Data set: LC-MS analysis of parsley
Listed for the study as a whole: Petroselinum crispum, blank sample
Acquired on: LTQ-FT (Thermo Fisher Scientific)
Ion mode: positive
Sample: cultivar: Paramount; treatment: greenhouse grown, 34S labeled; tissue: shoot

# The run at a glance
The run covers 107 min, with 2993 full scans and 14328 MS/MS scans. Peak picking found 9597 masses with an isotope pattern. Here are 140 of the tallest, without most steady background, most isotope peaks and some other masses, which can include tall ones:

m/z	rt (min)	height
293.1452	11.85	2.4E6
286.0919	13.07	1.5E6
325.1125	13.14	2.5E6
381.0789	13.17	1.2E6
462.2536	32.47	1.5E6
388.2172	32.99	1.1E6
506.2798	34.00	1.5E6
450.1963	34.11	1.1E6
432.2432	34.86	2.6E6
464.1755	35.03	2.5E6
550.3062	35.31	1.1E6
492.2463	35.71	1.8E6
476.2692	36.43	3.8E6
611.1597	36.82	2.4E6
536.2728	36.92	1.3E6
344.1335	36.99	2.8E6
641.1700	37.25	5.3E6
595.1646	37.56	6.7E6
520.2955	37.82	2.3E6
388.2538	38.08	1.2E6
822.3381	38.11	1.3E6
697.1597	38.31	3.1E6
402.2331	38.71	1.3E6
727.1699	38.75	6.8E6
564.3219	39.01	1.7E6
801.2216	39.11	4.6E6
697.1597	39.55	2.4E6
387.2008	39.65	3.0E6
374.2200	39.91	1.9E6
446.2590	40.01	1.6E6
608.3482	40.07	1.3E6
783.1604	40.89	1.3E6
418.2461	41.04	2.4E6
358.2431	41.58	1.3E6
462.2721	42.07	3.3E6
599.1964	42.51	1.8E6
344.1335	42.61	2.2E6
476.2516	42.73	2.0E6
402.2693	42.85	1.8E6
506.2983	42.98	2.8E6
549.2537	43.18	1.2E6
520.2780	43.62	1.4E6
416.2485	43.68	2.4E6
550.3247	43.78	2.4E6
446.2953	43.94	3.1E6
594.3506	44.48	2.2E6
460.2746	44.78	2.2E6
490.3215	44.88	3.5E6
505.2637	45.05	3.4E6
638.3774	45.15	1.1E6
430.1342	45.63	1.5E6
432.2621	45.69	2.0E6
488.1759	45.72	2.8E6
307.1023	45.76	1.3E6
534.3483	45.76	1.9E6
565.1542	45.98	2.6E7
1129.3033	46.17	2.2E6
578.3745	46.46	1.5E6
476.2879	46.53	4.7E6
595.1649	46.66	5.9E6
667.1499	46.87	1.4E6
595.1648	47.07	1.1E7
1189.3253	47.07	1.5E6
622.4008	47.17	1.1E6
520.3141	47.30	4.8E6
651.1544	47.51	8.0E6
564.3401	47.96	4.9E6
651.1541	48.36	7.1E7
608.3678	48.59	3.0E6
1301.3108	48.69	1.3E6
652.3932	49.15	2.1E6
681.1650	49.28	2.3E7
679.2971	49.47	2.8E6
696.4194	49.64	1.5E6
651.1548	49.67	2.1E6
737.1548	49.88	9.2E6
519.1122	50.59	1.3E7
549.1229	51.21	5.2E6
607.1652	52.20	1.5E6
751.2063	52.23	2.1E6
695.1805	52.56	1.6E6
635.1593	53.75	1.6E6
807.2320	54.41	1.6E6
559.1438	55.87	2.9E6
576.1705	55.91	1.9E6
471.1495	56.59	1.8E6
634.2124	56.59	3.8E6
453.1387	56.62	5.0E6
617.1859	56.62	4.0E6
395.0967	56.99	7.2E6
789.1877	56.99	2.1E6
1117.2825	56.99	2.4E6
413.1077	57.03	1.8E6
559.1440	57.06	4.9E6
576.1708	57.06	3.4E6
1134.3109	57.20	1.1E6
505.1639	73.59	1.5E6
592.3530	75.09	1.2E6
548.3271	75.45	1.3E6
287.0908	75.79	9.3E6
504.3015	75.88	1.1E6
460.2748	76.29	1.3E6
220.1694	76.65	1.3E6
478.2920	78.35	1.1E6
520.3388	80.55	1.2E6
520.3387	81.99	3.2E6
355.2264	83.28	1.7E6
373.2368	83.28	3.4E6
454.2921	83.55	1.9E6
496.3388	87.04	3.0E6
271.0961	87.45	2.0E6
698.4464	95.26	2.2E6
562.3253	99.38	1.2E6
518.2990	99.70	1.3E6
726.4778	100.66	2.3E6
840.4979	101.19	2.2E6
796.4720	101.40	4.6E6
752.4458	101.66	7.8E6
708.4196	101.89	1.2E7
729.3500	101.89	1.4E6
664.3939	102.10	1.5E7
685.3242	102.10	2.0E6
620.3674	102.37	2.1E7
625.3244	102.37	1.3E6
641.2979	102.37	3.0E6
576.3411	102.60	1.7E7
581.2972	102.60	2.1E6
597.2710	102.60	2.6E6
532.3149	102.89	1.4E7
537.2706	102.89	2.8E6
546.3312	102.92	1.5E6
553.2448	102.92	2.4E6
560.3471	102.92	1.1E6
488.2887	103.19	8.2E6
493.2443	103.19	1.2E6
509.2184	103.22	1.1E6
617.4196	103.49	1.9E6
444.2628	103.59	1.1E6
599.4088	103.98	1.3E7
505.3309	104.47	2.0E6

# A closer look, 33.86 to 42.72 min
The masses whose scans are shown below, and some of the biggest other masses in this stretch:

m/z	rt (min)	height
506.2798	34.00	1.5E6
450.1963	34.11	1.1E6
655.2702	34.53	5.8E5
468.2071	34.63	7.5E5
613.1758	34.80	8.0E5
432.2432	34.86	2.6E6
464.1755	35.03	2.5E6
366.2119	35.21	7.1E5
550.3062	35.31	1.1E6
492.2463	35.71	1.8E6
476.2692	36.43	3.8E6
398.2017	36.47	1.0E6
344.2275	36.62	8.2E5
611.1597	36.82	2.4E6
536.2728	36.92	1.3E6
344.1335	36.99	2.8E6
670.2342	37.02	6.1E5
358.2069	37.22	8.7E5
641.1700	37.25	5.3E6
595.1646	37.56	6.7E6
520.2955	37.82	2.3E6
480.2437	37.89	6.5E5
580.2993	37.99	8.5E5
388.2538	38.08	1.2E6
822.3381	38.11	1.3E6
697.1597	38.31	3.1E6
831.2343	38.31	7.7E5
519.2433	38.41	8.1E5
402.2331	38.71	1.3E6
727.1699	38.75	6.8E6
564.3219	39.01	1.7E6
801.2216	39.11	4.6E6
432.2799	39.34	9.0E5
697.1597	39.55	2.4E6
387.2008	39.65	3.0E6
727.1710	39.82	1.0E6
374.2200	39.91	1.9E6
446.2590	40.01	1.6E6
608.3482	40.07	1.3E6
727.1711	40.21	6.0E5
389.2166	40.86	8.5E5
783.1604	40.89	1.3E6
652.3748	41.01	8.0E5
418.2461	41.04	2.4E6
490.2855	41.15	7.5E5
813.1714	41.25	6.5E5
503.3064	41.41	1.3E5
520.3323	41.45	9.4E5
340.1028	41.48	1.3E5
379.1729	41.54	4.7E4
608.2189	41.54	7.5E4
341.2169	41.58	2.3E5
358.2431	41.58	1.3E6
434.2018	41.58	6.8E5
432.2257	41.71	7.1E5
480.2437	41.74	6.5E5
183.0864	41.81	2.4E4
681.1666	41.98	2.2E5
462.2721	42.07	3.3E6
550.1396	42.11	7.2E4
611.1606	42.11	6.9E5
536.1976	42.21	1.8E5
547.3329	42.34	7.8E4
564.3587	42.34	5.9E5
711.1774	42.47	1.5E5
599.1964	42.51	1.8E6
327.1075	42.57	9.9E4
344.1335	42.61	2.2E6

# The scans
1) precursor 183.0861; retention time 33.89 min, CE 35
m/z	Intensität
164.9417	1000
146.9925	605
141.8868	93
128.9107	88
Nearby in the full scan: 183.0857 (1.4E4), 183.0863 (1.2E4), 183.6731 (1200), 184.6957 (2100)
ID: Tentative composition C6H15O6+. A better scan would help confirm this. Some main peaks are unassigned, so the spectrum may be mixed.

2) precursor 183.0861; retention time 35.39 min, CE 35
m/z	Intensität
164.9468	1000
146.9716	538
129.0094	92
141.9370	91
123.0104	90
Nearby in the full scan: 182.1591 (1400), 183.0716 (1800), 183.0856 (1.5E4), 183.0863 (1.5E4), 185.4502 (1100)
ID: Tentative composition C6H15O6+. Some main peaks are unassigned, so the spectrum may be mixed. The spectrum may be mixed.

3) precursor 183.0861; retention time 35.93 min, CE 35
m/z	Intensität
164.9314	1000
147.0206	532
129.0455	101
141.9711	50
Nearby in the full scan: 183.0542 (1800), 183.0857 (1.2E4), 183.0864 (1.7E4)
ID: Tentative composition C6H15O6+. A better scan would help confirm this. Some main peaks are unassigned, so the spectrum may be mixed.

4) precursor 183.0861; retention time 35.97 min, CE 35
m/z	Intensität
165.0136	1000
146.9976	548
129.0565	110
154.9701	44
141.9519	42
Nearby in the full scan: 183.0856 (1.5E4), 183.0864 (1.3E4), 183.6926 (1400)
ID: Tentative composition C6H15O6+. A better scan would help confirm this. Some main peaks are unassigned, so the spectrum may be mixed. The spectrum may be mixed.

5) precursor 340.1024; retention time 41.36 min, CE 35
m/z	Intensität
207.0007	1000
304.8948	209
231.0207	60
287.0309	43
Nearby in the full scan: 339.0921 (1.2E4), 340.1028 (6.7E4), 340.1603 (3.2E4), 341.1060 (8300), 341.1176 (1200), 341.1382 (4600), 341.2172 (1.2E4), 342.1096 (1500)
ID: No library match. Tentative formulas, best first: C15H18NO8+, score 0.63.

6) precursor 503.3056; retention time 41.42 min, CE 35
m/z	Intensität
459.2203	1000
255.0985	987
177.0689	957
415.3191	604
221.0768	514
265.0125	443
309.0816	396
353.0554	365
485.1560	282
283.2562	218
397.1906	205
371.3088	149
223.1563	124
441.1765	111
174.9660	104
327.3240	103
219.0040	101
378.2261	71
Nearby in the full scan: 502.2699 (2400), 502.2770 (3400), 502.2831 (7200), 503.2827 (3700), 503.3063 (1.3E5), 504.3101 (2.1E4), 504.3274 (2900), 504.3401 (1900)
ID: Tentative composition C22H47O12+. This ion alone may not settle the call. Some main peaks are unassigned, so the spectrum may be mixed.

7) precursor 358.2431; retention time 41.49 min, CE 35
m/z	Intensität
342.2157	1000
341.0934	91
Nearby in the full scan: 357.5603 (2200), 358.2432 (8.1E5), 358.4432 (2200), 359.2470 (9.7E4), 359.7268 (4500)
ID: Ion formula C15H36NO8+; adduct and structure open. This ion alone may not settle the call. Some main peaks are unassigned, so the spectrum may be mixed.

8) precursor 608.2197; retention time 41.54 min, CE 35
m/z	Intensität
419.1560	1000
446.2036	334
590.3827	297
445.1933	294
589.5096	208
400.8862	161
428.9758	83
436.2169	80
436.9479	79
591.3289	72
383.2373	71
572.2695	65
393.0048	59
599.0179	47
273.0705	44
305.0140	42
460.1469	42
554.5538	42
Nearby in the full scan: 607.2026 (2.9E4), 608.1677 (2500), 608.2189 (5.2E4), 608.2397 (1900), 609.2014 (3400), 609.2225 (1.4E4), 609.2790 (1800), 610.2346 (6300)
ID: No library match. Tentative formulas, best first: C25H38NO16+, score 0.29.

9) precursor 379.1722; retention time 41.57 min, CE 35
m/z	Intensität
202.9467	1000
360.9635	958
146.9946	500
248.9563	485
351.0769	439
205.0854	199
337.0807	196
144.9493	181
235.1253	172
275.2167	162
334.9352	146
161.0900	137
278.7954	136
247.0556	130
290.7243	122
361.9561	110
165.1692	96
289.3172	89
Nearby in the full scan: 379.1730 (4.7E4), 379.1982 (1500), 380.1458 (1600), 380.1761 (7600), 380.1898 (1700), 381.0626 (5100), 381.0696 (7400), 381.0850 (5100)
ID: Tentative composition C15H32KO8+. This ion alone may not settle the call. Some main peaks are unassigned, so the spectrum may be mixed.

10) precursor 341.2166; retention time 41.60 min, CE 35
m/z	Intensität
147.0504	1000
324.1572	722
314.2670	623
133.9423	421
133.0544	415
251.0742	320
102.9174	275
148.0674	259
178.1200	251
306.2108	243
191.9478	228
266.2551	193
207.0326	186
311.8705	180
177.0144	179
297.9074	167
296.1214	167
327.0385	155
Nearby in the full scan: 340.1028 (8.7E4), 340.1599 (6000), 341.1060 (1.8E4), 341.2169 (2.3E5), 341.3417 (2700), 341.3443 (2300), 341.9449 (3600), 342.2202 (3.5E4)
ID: Appears at about the same time as scan 9, and together they fit one molecule, C15H32O8, as [M+K]+ there and [M+H]+ here. So this ion is probably C15H33O8+.

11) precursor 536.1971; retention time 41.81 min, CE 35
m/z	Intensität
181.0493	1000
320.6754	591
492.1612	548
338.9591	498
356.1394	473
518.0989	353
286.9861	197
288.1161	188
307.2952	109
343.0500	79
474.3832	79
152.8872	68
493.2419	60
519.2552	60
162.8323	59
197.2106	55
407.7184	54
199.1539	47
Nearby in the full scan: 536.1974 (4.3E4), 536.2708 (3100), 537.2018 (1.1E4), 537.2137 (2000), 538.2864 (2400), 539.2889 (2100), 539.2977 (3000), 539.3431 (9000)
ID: Tentative composition C22H34NO14+. Some main peaks are unassigned, so the spectrum may be mixed.

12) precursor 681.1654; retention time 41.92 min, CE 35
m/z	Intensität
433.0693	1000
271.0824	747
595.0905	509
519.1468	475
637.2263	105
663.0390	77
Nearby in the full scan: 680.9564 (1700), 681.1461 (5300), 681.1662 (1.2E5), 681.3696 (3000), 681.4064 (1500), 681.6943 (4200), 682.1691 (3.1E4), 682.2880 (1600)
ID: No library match. Tentative formulas, best first: C24H34N4O17P+, score 0.13.

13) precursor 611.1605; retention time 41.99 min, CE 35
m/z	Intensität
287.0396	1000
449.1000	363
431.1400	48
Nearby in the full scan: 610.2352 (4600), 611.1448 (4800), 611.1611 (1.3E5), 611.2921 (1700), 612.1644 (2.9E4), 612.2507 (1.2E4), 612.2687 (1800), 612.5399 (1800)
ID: Tentative composition C27H31O16+.
Fragment ions: 287.0396 C11H11O9+

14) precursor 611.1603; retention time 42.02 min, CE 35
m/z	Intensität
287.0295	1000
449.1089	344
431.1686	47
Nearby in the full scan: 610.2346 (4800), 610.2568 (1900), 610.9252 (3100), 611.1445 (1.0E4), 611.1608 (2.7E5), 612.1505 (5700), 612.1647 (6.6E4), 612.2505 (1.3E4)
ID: Ion formula C27H31O16+; adduct and structure open. A better scan would help confirm this. Some main peaks are unassigned, so the spectrum may be mixed.

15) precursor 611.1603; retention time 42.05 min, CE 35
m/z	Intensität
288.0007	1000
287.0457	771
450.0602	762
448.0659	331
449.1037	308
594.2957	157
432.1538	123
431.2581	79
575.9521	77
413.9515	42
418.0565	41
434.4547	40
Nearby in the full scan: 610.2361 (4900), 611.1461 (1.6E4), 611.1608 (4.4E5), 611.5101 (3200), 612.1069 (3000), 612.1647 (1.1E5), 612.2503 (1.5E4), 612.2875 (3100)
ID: Ion formula C27H31O16+; adduct and structure open. A better scan would help confirm this. Some main peaks are unassigned, so the spectrum may be mixed.

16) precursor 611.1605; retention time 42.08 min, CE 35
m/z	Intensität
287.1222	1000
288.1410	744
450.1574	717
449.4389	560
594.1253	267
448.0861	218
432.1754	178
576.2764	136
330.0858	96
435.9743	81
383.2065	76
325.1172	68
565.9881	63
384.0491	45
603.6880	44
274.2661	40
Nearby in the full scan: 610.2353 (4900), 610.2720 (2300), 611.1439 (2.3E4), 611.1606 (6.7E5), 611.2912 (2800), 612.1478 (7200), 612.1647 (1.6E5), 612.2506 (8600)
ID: Tentative composition C27H31O16+. A better scan would help confirm this. Some main peaks are unassigned, so the spectrum may be mixed.

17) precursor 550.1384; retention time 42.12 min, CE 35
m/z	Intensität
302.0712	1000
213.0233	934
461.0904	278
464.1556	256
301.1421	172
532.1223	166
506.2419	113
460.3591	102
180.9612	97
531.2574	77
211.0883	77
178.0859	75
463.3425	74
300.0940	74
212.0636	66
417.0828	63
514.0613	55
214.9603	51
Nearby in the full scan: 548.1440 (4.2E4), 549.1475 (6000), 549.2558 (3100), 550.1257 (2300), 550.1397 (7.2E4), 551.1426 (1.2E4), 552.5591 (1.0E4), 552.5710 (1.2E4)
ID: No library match. No formula scored well.

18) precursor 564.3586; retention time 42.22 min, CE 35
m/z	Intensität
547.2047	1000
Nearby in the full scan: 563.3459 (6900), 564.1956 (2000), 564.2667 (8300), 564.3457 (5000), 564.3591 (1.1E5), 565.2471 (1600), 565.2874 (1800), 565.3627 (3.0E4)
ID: Ion formula C24H54NO13+; adduct and structure open. A better scan would help confirm this. Some main peaks are unassigned, so the spectrum may be mixed.

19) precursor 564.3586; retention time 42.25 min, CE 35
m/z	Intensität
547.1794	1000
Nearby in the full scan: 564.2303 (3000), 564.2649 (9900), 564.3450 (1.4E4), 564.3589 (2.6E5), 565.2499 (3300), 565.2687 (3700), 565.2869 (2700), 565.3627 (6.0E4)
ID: Ion formula C24H54NO13+; adduct and structure open. A better scan would help confirm this. Some main peaks are unassigned, so the spectrum may be mixed.

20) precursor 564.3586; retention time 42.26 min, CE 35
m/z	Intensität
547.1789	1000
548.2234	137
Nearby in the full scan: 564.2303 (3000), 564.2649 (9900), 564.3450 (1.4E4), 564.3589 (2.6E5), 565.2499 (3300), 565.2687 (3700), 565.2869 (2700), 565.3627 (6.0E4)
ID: Ion formula C24H54NO13+; adduct and structure open. A better scan would help confirm this. Some main peaks are unassigned, so the spectrum may be mixed.

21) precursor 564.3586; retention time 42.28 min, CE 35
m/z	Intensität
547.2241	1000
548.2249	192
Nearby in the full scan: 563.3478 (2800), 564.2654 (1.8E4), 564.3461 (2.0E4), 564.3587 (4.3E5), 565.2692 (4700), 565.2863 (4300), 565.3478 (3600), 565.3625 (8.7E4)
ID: Ion formula C24H54NO13+; adduct and structure open. A better scan would help confirm this. Some main peaks are unassigned, so the spectrum may be mixed.

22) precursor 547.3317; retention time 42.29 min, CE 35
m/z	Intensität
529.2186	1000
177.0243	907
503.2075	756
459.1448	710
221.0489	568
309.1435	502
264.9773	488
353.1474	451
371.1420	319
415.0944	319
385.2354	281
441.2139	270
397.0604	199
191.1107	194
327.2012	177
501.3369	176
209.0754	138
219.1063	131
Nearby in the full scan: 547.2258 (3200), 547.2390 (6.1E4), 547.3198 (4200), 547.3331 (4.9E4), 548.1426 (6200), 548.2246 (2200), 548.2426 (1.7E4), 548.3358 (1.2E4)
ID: Tentative composition C24H51O13+. This ion alone may not settle the call. Some main peaks are unassigned, so the spectrum may be mixed. The spectrum may be mixed.

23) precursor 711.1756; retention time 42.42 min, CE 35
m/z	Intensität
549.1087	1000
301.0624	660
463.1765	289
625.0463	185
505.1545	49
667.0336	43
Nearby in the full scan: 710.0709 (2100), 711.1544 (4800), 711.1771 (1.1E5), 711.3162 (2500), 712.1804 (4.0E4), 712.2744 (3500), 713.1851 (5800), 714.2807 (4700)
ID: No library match. Tentative formulas, best first: C25H36N4O18P+, score 0.11; C29H36NaO19+, score 0.10.

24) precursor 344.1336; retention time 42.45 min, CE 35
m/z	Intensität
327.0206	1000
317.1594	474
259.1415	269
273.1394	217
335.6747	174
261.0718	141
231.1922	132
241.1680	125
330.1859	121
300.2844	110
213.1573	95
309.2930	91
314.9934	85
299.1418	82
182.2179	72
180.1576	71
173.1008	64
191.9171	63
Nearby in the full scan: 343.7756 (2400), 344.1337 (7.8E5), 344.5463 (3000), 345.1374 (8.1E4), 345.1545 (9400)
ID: Ion formula C15H22NO8+; adduct and structure open. A better scan would help confirm this. Some main peaks are unassigned, so the spectrum may be mixed.

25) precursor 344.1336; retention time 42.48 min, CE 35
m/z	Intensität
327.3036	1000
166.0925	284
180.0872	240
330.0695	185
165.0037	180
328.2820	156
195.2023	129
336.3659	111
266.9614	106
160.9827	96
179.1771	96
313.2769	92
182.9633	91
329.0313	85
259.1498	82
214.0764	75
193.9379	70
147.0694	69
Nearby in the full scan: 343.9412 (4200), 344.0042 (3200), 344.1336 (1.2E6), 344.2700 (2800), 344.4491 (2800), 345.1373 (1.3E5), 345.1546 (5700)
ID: Ion formula C15H22NO8+; adduct and structure open. A better scan would help confirm this. Some main peaks are unassigned, so the spectrum may be mixed.

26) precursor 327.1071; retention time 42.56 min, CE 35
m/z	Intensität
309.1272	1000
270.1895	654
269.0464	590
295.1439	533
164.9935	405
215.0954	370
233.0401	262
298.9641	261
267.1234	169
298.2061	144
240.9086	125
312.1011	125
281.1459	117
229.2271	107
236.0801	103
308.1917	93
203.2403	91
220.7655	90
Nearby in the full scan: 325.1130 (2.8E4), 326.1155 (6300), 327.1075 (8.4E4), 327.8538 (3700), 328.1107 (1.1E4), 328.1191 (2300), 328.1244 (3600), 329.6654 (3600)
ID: Tentative composition C15H19O8+. This ion alone may not settle the call. Some main peaks are unassigned, so the spectrum may be mixed.

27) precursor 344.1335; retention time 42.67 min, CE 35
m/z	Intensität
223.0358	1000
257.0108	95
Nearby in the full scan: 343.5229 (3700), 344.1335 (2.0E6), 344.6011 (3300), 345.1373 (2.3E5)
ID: Ion formula C15H22NO8+; adduct and structure open. A better scan would help confirm this. Some main peaks are unassigned, so the spectrum may be mixed.

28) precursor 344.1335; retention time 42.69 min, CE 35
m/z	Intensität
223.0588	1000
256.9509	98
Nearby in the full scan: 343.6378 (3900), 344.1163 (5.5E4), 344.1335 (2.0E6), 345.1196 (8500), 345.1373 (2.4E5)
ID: Ion formula C15H22NO8+; adduct and structure open. A better scan would help confirm this.

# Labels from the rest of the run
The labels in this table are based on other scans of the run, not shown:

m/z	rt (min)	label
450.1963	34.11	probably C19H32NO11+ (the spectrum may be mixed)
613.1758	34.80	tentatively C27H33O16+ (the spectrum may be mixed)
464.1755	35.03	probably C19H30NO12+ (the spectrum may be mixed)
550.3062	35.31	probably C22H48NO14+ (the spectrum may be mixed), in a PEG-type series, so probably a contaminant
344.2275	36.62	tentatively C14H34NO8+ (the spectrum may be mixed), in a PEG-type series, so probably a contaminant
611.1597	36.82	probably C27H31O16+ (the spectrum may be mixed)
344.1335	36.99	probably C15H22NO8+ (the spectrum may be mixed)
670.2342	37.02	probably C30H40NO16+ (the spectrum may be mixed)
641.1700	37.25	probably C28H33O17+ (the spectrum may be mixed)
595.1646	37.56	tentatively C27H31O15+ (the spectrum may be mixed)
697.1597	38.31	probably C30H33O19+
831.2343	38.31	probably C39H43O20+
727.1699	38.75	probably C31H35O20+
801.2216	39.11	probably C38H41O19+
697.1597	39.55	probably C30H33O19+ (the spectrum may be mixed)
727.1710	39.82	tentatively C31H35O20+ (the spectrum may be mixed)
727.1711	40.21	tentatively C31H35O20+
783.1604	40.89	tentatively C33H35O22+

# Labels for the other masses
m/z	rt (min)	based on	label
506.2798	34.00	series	likely an ethoxylated polymer, in a series 44.026 Da apart in neutral mass
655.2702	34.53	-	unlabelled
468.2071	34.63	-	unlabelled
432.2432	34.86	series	likely an ethoxylated polymer, in a series 44.026 Da apart in neutral mass
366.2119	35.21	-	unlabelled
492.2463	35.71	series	likely an ethoxylated polymer, in a series 44.026 Da apart in neutral mass
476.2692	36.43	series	likely an ethoxylated polymer, in a series 44.026 Da apart in neutral mass
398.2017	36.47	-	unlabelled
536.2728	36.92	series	likely an ethoxylated polymer, in a series 44.026 Da apart in neutral mass
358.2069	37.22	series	likely an ethoxylated polymer, in a series 44.026 Da apart in neutral mass
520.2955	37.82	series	likely an ethoxylated polymer, in a series 44.026 Da apart in neutral mass
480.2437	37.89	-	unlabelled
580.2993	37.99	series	likely an ethoxylated polymer, in a series 44.026 Da apart in neutral mass
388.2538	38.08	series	likely an ethoxylated polymer, in a series 44.026 Da apart in neutral mass
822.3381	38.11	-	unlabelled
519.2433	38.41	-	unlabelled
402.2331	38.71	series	likely an ethoxylated polymer, in a series 44.026 Da apart in neutral mass
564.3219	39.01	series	likely an ethoxylated polymer, in a series 44.026 Da apart in neutral mass
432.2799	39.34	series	likely an ethoxylated polymer, in a series 44.026 Da apart in neutral mass
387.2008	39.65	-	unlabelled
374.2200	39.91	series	likely an ethoxylated polymer, in a series 44.026 Da apart in neutral mass
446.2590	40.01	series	likely an ethoxylated polymer, in a series 44.026 Da apart in neutral mass
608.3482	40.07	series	likely an ethoxylated polymer, in a series 44.026 Da apart in neutral mass
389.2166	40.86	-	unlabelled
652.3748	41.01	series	likely an ethoxylated polymer, in a series 44.026 Da apart in neutral mass
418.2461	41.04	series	likely an ethoxylated polymer, in a series 44.026 Da apart in neutral mass
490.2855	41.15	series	likely an ethoxylated polymer, in a series 44.026 Da apart in neutral mass
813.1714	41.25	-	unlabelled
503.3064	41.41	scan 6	tentatively C22H47O12+ (the spectrum may be mixed)
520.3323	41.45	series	likely an ethoxylated polymer, in a series 44.026 Da apart in neutral mass
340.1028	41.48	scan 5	unlabelled
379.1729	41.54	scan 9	tentatively C15H32KO8+ (the spectrum may be mixed), which with 341.2169 and 358.2431 fits [M+K]+ of C15H32O8
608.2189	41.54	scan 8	unlabelled
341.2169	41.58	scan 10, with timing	probably [M+H]+ of the molecule that gives 379.1729 (tentatively C15H32O8)
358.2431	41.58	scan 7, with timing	probably [M+NH4]+ of the molecule that gives 379.1729 (tentatively C15H32O8)
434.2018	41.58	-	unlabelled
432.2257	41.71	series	likely an ethoxylated polymer, in a series 44.026 Da apart in neutral mass
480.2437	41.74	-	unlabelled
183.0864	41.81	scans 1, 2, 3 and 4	tentatively C6H15O6+ (the spectrum may be mixed)
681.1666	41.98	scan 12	unlabelled
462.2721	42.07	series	likely an ethoxylated polymer, in a series 44.026 Da apart in neutral mass
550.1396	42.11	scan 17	unlabelled
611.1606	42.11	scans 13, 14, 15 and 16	tentatively C27H31O16+
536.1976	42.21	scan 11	tentatively C22H34NO14+ (the spectrum may be mixed)
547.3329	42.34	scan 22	tentatively C24H51O13+ (the spectrum may be mixed)
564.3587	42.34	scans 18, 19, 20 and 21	probably C24H54NO13+ (the spectrum may be mixed), in a PEG-type series, so probably a contaminant
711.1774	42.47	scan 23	unlabelled
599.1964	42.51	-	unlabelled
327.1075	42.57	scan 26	tentatively C15H19O8+ (the spectrum may be mixed)
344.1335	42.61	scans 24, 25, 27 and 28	probably C15H22NO8+ (the spectrum may be mixed)

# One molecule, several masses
- At 41.54 min, 3 masses probably come from one molecule, C15H32O8: 379.1729 [M+K]+, 341.2169 [M+H]+ and 358.2431 [M+NH4]+.